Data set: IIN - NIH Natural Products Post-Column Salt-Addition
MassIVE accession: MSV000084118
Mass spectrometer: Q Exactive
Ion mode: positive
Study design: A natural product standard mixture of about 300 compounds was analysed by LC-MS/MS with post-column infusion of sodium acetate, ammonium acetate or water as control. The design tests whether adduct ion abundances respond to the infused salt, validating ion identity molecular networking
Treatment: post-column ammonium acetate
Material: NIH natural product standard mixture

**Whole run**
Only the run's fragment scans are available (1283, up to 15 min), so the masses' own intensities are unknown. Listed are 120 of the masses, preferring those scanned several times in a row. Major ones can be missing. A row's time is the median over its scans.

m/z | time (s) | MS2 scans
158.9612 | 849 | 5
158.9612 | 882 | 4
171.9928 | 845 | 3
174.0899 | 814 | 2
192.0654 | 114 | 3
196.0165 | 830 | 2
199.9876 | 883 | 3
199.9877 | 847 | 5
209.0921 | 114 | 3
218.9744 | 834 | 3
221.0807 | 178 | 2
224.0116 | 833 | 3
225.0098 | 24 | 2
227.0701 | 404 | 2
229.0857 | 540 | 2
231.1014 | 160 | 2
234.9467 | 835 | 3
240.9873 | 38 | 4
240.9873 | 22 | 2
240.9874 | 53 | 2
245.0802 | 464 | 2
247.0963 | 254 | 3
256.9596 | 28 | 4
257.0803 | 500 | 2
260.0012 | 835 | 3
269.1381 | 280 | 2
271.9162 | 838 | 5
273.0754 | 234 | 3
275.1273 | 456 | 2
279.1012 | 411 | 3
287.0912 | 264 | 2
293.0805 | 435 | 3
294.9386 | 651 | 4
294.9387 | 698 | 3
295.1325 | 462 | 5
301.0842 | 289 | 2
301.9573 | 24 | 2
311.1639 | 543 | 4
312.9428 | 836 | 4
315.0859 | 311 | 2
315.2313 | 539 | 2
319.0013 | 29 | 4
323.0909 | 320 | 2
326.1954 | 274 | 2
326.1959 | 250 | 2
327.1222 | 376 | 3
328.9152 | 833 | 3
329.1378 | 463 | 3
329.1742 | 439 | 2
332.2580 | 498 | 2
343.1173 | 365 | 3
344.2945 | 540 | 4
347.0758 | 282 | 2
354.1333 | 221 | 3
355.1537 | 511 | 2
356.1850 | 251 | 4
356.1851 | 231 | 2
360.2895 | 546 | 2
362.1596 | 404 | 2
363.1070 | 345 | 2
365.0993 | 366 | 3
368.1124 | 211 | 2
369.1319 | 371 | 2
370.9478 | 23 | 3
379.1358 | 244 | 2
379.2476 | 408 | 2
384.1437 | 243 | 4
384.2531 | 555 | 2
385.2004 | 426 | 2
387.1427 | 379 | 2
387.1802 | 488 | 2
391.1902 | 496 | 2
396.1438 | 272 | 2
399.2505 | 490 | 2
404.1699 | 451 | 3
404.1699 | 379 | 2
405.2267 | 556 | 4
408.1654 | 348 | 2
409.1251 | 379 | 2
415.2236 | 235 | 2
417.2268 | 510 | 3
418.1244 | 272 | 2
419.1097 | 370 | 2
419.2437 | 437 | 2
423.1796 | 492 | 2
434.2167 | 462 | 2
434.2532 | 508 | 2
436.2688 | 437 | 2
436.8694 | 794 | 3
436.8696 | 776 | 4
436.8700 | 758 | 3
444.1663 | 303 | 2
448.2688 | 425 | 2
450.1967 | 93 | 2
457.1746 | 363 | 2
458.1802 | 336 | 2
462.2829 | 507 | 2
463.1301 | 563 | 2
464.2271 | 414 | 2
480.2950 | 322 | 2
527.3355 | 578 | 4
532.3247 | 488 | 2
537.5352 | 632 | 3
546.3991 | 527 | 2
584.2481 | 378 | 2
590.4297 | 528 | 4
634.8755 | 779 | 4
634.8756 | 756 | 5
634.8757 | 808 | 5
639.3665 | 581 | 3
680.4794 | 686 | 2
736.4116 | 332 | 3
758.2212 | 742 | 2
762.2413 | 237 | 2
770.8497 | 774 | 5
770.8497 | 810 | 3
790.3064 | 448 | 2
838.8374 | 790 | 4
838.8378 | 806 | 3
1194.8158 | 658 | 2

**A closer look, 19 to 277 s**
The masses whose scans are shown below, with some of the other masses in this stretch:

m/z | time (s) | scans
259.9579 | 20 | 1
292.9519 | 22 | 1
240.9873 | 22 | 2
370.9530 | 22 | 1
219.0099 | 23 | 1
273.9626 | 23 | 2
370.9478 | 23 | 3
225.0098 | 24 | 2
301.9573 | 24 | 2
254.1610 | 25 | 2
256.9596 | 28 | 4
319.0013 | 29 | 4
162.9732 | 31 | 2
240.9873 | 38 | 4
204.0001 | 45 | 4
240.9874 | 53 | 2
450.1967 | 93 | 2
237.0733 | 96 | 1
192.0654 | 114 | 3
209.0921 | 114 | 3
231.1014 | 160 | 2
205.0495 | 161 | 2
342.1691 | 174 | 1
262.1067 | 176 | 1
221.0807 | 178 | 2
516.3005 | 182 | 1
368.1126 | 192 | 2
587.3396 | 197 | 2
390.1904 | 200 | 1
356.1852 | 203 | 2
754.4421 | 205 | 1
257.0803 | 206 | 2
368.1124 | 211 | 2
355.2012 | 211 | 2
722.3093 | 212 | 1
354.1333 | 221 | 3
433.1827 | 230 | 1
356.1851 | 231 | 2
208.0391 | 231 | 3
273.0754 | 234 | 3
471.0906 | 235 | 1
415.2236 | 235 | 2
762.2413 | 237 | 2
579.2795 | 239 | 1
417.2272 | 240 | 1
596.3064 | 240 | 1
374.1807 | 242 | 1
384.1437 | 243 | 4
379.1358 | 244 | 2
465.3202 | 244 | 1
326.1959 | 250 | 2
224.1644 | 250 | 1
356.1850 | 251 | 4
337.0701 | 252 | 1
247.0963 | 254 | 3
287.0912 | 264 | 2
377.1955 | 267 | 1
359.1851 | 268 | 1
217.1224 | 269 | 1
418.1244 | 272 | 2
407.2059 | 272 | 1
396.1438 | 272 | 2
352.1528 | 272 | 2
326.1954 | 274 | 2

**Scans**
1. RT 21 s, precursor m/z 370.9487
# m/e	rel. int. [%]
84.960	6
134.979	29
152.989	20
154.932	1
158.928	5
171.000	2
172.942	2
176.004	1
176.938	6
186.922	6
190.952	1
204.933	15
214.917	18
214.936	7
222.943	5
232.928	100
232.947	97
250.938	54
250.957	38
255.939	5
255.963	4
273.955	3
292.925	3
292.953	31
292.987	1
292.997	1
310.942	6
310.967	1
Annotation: Likely inorganic or metal-containing ion. Confidence 0.80.

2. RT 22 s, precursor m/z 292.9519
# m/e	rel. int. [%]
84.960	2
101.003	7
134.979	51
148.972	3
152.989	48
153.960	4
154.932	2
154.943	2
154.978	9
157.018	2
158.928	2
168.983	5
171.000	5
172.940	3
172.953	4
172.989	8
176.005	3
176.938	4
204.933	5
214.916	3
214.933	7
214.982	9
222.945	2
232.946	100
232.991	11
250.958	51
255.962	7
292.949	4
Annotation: Likely inorganic or metal-containing ion. Confidence 0.80.

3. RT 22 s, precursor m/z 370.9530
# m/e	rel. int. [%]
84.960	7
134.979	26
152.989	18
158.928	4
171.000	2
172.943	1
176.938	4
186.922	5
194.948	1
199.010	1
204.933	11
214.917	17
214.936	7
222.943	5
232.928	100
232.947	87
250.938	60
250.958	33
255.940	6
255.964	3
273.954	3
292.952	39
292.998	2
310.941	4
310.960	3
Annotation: Likely inorganic or metal-containing ion. Confidence 0.65.

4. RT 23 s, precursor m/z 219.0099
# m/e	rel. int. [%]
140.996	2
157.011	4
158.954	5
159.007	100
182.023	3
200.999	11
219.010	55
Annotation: Precursor loses H2O to 200.999. Tentative formulas, best first: C6H8ClN4OS+, score 0.76. Top candidate: [M+H]+ of C6H7ClN4OS. Under C6H8ClN4OS+: peaks explained: 200.999 C6H6ClN4S+, 159.007 C4H4ClN4O+.

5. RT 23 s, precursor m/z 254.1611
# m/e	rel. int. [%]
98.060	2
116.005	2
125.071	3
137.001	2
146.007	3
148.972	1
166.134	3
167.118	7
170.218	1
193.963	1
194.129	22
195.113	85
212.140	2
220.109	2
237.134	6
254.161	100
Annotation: [M+H]+ of C11H19N5O2; a weak lead is Verpacamide A, NC(N)=NCCCC1NC(=O)C2CCCN2C1=O or something close to it. Confidence 0.60. Likely class: Carboxylic acids and derivatives.
Peak assignments: 254.161 = C11H20N5O2+ precursor; 237.134 = C11H17N4O2+ (loss of NH3); 195.113 = C10H15N2O2+ (loss of CH5N3); 194.129 = C10H16N3O+ (loss of CH4N2O); 167.118 = C9H15N2O+ (loss of C2H5N3O)

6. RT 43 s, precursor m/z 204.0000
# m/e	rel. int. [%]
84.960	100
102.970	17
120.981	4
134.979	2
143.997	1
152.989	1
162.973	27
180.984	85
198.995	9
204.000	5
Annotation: Likely inorganic or metal-containing ion. Confidence 0.80.

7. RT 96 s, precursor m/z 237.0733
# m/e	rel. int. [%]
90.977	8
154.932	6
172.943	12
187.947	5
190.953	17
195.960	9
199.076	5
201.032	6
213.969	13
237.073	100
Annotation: The ion is C10H14NaO5+. Another ion of the same compound would help confirm this.

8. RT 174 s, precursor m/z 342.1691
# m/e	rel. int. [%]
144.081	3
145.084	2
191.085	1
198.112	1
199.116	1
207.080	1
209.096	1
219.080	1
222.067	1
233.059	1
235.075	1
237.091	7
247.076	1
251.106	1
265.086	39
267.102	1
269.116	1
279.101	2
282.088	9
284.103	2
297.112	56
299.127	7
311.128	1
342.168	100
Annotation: The ion is C20H24NO4+. Confidence 1.00. Likely class: Aporphines.
Peak assignments: 342.168 = C20H24NO4+ precursor; 299.127 = C18H19O4+ (loss of C2H5N); 297.112 = C18H17O4+ (loss of C2H7N); 282.088 = C17H14O4+•; 265.086 = C17H13O3+; 237.091 = C16H13O2+; 144.081 = C10H10N+

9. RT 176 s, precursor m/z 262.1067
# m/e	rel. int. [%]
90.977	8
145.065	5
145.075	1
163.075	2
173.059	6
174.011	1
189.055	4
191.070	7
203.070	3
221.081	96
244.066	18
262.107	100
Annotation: Tentative composition C14H16NO4+. Another ion of the same compound would help confirm this. Confidence 0.85.
Peak assignments: 262.107 = C14H16NO4+ precursor; 221.081 = C12H13O4+ (loss of C2H3N); 191.070 = C11H11O3+ (loss of C3H5NO); 189.055 = C11H9O3+ (loss of C3H7NO); 173.059 = C11H9O2+ (loss of C3H7NO2); 145.065 = C10H9O+

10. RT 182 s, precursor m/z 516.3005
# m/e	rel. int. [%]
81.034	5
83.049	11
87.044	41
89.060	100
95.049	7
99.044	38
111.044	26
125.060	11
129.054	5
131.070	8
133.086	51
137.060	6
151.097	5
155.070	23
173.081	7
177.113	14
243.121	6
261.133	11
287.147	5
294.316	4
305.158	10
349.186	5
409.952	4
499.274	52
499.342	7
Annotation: Tentative composition C22H46NO12+. Confidence 0.69.
Peak assignments: 499.274 = C22H43O12+ (loss of NH3); 261.133 = C12H21O6+; 177.113 = C8H17O4+; 173.081 = C8H13O4+; 155.070 = C8H11O3+; 151.097 = C6H15O4+; 137.060 = C8H9O2+; 133.086 = C6H13O3+; 131.070 = C6H11O3+; 129.054 = C6H9O3+; 125.060 = C7H9O2+; 111.044 = C6H7O2+; 99.044 = C5H7O2+; 95.049 = C6H7O+; 89.060 = C4H9O2+; 87.044 = C4H7O2+; 83.049 = C5H7O+; 81.034 = C5H5O+
Candidates for C22H42O12 [M+NH4]+, with the chance of each: OCCOCCOCCOCCOC1COC2C(OCCOCCOCCOCCO)COC12 (0.28); O=C(CCCCC(=O)OCCOCCOCCOCCO)OCCOCCOCCOCCO (0.06); OCCOCCOCCOCCOCCOC1COC2C(OCCOCCOCCO)COC12 (in silico) (0.03); something else (0.63)

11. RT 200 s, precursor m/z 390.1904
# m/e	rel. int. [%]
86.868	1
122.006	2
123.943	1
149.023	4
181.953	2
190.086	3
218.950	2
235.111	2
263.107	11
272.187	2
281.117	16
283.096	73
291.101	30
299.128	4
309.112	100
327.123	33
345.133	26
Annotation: C21H28NO6+; most likely C21H24O6 as [M+NH4]+. No structure assigned. Confidence 0.80.
Peak assignments: 345.133 = C19H21O6+ (loss of C2H7N); 327.123 = C19H19O5+; 309.112 = C19H17O4+; 291.101 = C19H15O3+; 281.117 = C18H17O3+; 263.107 = C18H15O2+; 149.023 = C8H5O3+

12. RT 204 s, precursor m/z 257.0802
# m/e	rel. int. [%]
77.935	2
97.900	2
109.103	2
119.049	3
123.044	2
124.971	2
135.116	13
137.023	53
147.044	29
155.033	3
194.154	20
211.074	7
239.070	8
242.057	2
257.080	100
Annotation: Likely isoliquiritigenin, O=C(C=Cc1ccc(O)cc1)c1ccc(O)cc1O or a close isomer (C15H12O4, [M+H]+). Confidence 0.84. Likely class: Linear 1,3-diarylpropanoids.
Peak assignments: 257.080 = C15H13O4+ precursor; 239.070 = C15H11O3+ (loss of H2O); 211.074 = C14H11O2+ (loss of CH2O2); 155.033 = C7H7O4+; 147.044 = C9H7O2+; 137.023 = C7H5O3+; 119.049 = C8H7O+
Candidates for C15H12O4 [M+H]+, with the chance of each: isoliquiritigenin, O=C(C=Cc1ccc(O)cc1)c1ccc(O)cc1O (0.20); Liquiritigenin, O=C1CC(c2ccc(O)cc2)Oc2cc(O)ccc21 (0.12); something else (0.68)

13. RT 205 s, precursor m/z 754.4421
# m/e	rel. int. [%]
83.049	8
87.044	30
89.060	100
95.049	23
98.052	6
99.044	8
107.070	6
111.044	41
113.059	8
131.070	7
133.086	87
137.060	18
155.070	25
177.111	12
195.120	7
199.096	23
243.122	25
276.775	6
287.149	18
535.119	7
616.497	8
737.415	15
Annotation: Precursor loses NH3 to 737.415. Tentative formulas, best first: C32H68NO18+, score 0.56. Top candidate: [M+NH4]+ of C32H64O18. Under C32H68NO18+: fragment formulas: 737.415 C32H65O18+, 287.149 C14H23O6+, 243.122 C12H19O5+, 199.096 C10H15O4+, 177.111 C8H17O4+, 155.070 C8H11O3+, 137.060 C8H9O2+, 133.086 C6H13O3+, 131.070 C6H11O3+, 113.059 C6H9O2+, 111.044 C6H7O2+, 107.070 C4H11O3+, 99.044 C5H7O2+, 95.049 C6H7O+, 89.060 C4H9O2+, 87.044 C4H7O2+, 83.049 C5H7O+.

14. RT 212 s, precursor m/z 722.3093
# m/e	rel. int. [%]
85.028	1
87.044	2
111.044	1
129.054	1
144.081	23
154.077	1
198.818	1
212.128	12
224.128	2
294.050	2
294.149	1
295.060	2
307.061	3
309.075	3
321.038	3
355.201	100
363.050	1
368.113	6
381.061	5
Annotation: Small ions: 144.081 C10H10N+. Tentative formulas, best first: C38H48N3O9S+, score 0.15.

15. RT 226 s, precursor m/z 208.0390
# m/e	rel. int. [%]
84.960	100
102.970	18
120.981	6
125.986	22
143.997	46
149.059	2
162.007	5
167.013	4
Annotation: Probably not a sample metabolite as such: calcium adduct ion, CaC7H10N3O2+. Confidence 0.80.

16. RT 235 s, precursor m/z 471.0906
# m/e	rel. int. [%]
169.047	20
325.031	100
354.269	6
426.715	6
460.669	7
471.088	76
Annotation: [M+Na]+ of C21H20O11; a weak lead is quercitrin, CC1OC(Oc2c(-c3ccc(O)c(O)c3)oc3cc(O)cc(O)c3c2=O)C(O)C(O)C1O or something close to it. This scan alone may not settle the call. Confidence 0.69.
Peak assignments: 471.088 = C21H20NaO11+ precursor; 325.031 = C15H10NaO7+; 169.047 = C6H10NaO4+
Candidates for C21H20O11 [M+Na]+, with the chance of each: quercitrin, CC1OC(Oc2c(-c3ccc(O)c(O)c3)oc3cc(O)cc(O)c3c2=O)C(O)C(O)C1O (0.39); quercetin 3-O-rhamnofuranoside, CC(O)C1OC(Oc2c(-c3ccc(O)c(O)c3)oc3cc(O)cc(O)c3c2=O)C(O)C1O (0.04); something else (0.57)

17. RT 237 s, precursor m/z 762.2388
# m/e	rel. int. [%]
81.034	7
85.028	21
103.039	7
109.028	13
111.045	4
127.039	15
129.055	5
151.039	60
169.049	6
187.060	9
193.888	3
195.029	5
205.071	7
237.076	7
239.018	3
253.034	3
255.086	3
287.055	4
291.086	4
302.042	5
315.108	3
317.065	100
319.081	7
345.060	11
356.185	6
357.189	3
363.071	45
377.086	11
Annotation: Small ions: 169.049 C8H9O4+, 129.055 C6H9O3+, 127.039 C6H7O3+, 109.028 C6H5O2+, 103.039 C4H7O3+, 85.028 C4H5O2+, 81.034 C5H5O+.

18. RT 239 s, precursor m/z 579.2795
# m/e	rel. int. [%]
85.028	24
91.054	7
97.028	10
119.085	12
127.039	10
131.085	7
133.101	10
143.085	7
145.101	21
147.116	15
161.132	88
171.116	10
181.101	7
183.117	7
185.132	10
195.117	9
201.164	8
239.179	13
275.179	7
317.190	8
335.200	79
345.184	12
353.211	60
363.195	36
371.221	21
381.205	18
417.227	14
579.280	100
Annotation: C30H42O11, [M+H]+: Hellebrigenin glucoside or an isomer (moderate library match). C1(CO)OC(OC2CCC3(C=O)C4CCC5(C)C(c6ccc(=O)oc6)CCC5(O)C4CCC3(O)C2)C(O)C(O)C1O.
Peak assignments: 579.280 = C30H43O11+ precursor; 417.227 = C24H33O6+; 381.205 = C24H29O4+; 371.221 = C23H31O4+; 353.211 = C23H29O3+; 335.200 = C23H27O2+; 275.179 = C21H23+; 239.179 = C18H23+; 185.132 = C14H17+; 171.116 = C13H15+; 161.132 = C12H17+; 147.116 = C11H15+; 145.101 = C11H13+; 143.085 = C11H11+; 133.101 = C10H13+; 131.085 = C10H11+; 119.085 = C9H11+

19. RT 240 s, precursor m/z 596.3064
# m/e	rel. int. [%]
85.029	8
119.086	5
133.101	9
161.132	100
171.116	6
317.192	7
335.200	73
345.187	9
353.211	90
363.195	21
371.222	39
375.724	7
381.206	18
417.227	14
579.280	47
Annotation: Elutes with scan 18, and the two masses fit one molecule, C30H42O11, as [M+H]+ there and [M+NH4]+ here. [M+NH4]+ of C30H42O11; a weak lead is Hellebrigenin glucoside, CC12CCC3C(CCC4(O)CC(OC5OC(CO)C(O)C(O)C5O)CCC34C=O)C1(O)CCC2c1ccc(=O)oc1 or something close to it. Confidence 0.54. Likely class: Steroids and steroid derivatives.
Peak assignments: 579.280 = C30H43O11+ (loss of NH3); 417.227 = C24H33O6+; 353.211 = C23H29O3+; 171.116 = C13H15+; 161.132 = C12H17+; 133.101 = C10H13+; 119.086 = C9H11+; 85.029 = C4H5O2+

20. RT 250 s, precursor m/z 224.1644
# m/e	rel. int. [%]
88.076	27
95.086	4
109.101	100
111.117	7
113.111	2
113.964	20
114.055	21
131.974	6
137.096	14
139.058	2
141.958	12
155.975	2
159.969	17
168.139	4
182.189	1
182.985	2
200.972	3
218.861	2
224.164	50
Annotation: Tentative composition C13H22NO2+. Confidence 0.50.
Peak assignments: 224.164 = C13H22NO2+ precursor; 168.139 = C10H18NO+ (loss of C3H4O); 137.096 = C9H13O+ (loss of C4H9NO); 114.055 = C5H8NO2+; 111.117 = C8H15+; 109.101 = C8H13+; 95.086 = C7H11+; 88.076 = C4H10NO+

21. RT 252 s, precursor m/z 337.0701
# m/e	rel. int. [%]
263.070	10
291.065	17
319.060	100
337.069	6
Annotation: C19H13O6+; most likely C19H12O6 as [M+H]+. No structure assigned. Confidence 0.79.
Peak assignments: 337.069 = C19H13O6+ precursor; 319.060 = C19H11O5+ (loss of H2O); 291.065 = C18H11O4+ (loss of CH2O2); 263.070 = C17H11O3+ (loss of C2H2O3)
Candidates for C19H12O6 [M+H]+, with the chance of each: O=C1c2c(O)cccc2C(O)C12Oc1ccc3cccc(O)c3c1O2 (0.10); something else (0.90)

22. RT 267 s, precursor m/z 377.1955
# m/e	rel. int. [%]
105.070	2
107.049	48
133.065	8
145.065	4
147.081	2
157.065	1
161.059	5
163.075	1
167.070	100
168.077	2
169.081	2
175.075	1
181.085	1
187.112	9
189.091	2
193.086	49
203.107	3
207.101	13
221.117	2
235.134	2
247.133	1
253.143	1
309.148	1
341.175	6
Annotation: [M+H]+ of C21H28O6, probably Diarylcomosol III, COc1cc(CCC(O)CC(O)CCc2ccc(O)cc2)cc(OC)c1O. Confidence 0.77. Likely class: Diarylheptanoids.
Peak assignments: 341.175 = C21H25O4+ (loss of 2 H2O); 207.101 = C12H15O3+; 193.086 = C11H13O3+; 187.112 = C13H15O+; 167.070 = C9H11O3+ (*Cc1cc(OC)c(O)c(OC)c1); 161.059 = C10H9O2+; 145.065 = C10H9O+; 133.065 = C9H9O+; 107.049 = C7H7O+ hydroxybenzyl
Candidates for C21H28O6 [M+H]+, with the chance of each: Diarylcomosol III, COc1cc(CCC(O)CC(O)CCc2ccc(O)cc2)cc(OC)c1O (0.77); something else (0.23)

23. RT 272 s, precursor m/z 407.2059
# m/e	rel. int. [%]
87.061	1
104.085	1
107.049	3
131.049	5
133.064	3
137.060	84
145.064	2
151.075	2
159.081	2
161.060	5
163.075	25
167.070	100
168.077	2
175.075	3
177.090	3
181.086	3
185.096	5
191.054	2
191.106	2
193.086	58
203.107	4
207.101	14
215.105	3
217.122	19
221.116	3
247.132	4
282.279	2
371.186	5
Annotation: Tentatively COc1cc(CCC(O)CC(O)CCc2cc(OC)c(O)c(OC)c2)ccc1O (C22H30O7, [M+H]+). Confidence 0.66. Likely class: Diarylheptanoids.
Peak assignments: 371.186 = C22H27O5+ (loss of 2 H2O); 217.122 = C14H17O2+; 207.101 = C12H15O3+; 203.107 = C13H15O2+; 193.086 = C11H13O3+; 185.096 = C13H13O+; 167.070 = C9H11O3+; 163.075 = C10H11O2+; 161.060 = C10H9O2+; 137.060 = C8H9O2+; 131.049 = C9H7O+
Candidates for C22H30O7 [M+H]+, with the chance of each: COc1cc(CCC(O)CC(O)CCc2cc(OC)c(O)c(OC)c2)ccc1O (0.66); something else (0.34)

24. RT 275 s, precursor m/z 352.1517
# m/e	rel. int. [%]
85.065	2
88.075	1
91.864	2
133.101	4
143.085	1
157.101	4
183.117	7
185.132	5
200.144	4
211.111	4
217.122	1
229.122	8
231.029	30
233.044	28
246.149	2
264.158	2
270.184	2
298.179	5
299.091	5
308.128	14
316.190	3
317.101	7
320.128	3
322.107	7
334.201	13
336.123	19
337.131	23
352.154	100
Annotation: Likely metal adduct ion. Confidence 0.51.

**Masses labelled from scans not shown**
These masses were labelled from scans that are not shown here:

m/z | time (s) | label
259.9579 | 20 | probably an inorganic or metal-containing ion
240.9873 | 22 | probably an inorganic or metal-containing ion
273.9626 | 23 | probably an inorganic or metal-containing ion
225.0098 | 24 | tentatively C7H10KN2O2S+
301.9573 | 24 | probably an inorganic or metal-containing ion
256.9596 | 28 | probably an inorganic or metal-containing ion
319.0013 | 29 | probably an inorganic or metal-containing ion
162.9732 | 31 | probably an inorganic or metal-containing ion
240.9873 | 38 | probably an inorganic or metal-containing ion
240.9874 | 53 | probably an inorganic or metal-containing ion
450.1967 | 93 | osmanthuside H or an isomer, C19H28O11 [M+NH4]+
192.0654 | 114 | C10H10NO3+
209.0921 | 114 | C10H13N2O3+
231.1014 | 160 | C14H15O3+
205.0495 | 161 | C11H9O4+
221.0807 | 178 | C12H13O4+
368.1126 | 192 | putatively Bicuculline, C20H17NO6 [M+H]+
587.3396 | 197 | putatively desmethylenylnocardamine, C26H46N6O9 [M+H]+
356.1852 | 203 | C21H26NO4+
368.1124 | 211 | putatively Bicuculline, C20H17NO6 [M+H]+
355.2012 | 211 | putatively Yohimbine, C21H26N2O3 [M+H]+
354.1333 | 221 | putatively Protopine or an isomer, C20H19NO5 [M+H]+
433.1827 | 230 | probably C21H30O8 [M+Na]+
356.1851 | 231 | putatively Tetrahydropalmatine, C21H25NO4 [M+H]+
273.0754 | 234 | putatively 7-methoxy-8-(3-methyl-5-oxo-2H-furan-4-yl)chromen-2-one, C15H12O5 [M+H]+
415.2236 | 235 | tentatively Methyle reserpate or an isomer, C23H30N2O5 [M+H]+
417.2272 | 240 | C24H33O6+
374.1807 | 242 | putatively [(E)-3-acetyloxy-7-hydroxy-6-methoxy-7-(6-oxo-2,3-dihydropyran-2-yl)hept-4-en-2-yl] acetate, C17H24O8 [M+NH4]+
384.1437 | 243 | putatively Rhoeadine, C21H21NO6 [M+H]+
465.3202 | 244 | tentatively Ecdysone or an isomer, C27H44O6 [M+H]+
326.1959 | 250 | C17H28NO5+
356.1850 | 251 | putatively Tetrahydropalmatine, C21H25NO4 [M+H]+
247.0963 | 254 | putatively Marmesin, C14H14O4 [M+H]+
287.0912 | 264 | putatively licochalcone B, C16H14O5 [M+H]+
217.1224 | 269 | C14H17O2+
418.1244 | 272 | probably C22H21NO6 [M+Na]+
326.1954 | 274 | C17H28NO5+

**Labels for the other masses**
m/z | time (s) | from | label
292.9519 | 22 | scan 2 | probably an inorganic or metal-containing ion
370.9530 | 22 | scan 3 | probably an inorganic or metal-containing ion
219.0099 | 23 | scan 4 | unlabelled
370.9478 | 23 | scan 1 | probably an inorganic or metal-containing ion
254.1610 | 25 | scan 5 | tentatively Verpacamide A or an isomer, C11H19N5O2 [M+H]+
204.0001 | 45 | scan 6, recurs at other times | probably an inorganic or metal-containing ion (perhaps background, or a peak's tail)
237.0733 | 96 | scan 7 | probably C10H14NaO5+
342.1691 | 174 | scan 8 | C20H24NO4+
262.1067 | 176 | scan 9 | tentatively C14H16NO4+
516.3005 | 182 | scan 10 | tentatively C22H46NO12+
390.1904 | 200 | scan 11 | probably C21H24O6 [M+NH4]+
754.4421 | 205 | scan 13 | unlabelled
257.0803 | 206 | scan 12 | likely isoliquiritigenin or an isomer, C15H12O4 [M+H]+
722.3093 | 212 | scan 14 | unlabelled
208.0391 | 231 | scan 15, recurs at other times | probably a calcium adduct ion (perhaps background, or a peak's tail)
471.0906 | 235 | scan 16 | tentatively quercitrin or an isomer, C21H20O11 [M+Na]+
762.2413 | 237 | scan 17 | unlabelled
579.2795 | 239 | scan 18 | tentatively Hellebrigenin glucoside or an isomer, C30H42O11 [M+H]+
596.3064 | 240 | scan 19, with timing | probably [M+NH4]+ of the molecule that gives 579.2795 (tentatively Hellebrigenin glucoside or an isomer)
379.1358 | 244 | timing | probably [M+Na]+ of the molecule that gives 374.1807 (C17H24O8)
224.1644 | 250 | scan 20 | tentatively C13H22NO2+
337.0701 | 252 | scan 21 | probably C19H12O6 [M+H]+
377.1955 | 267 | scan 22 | likely Diarylcomosol III, C21H28O6 [M+H]+
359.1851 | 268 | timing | probably [M+H-H2O]+ of the molecule that gives 377.1955 (likely Diarylcomosol III)
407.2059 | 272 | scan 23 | tentatively COc1cc(CCC(O)CC(O)CCc2cc(OC)c(O)c(OC)c2)ccc1O, C22H30O7 [M+H]+
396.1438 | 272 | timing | probably [M+H]+ of the molecule that gives 418.1244 (C22H21NO6)
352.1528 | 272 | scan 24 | probably a metal adduct ion

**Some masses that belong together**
- At 239 s, 2 masses probably come from one molecule, tentatively Hellebrigenin glucoside or an isomer (C30H42O11): 579.2795 [M+H]+ and 596.3064 [M+NH4]+.
- At 242 s, 2 masses probably come from one molecule, putatively [(E)-3-acetyloxy-7-hydroxy-6-methoxy-7-(6-oxo-2,3-dihydropyran-2-yl)hept-4-en-2-yl] acetate (C17H24O8): 374.1807 [M+NH4]+ and 379.1358 [M+Na]+.
- At 267 s, 2 masses probably come from one molecule, likely Diarylcomosol III (C21H28O6): 377.1955 [M+H]+ and 359.1851 [M+H-H2O]+.
- At 272 s, 2 masses probably come from one molecule, C22H21NO6: 418.1244 [M+Na]+ and 396.1438 [M+H]+.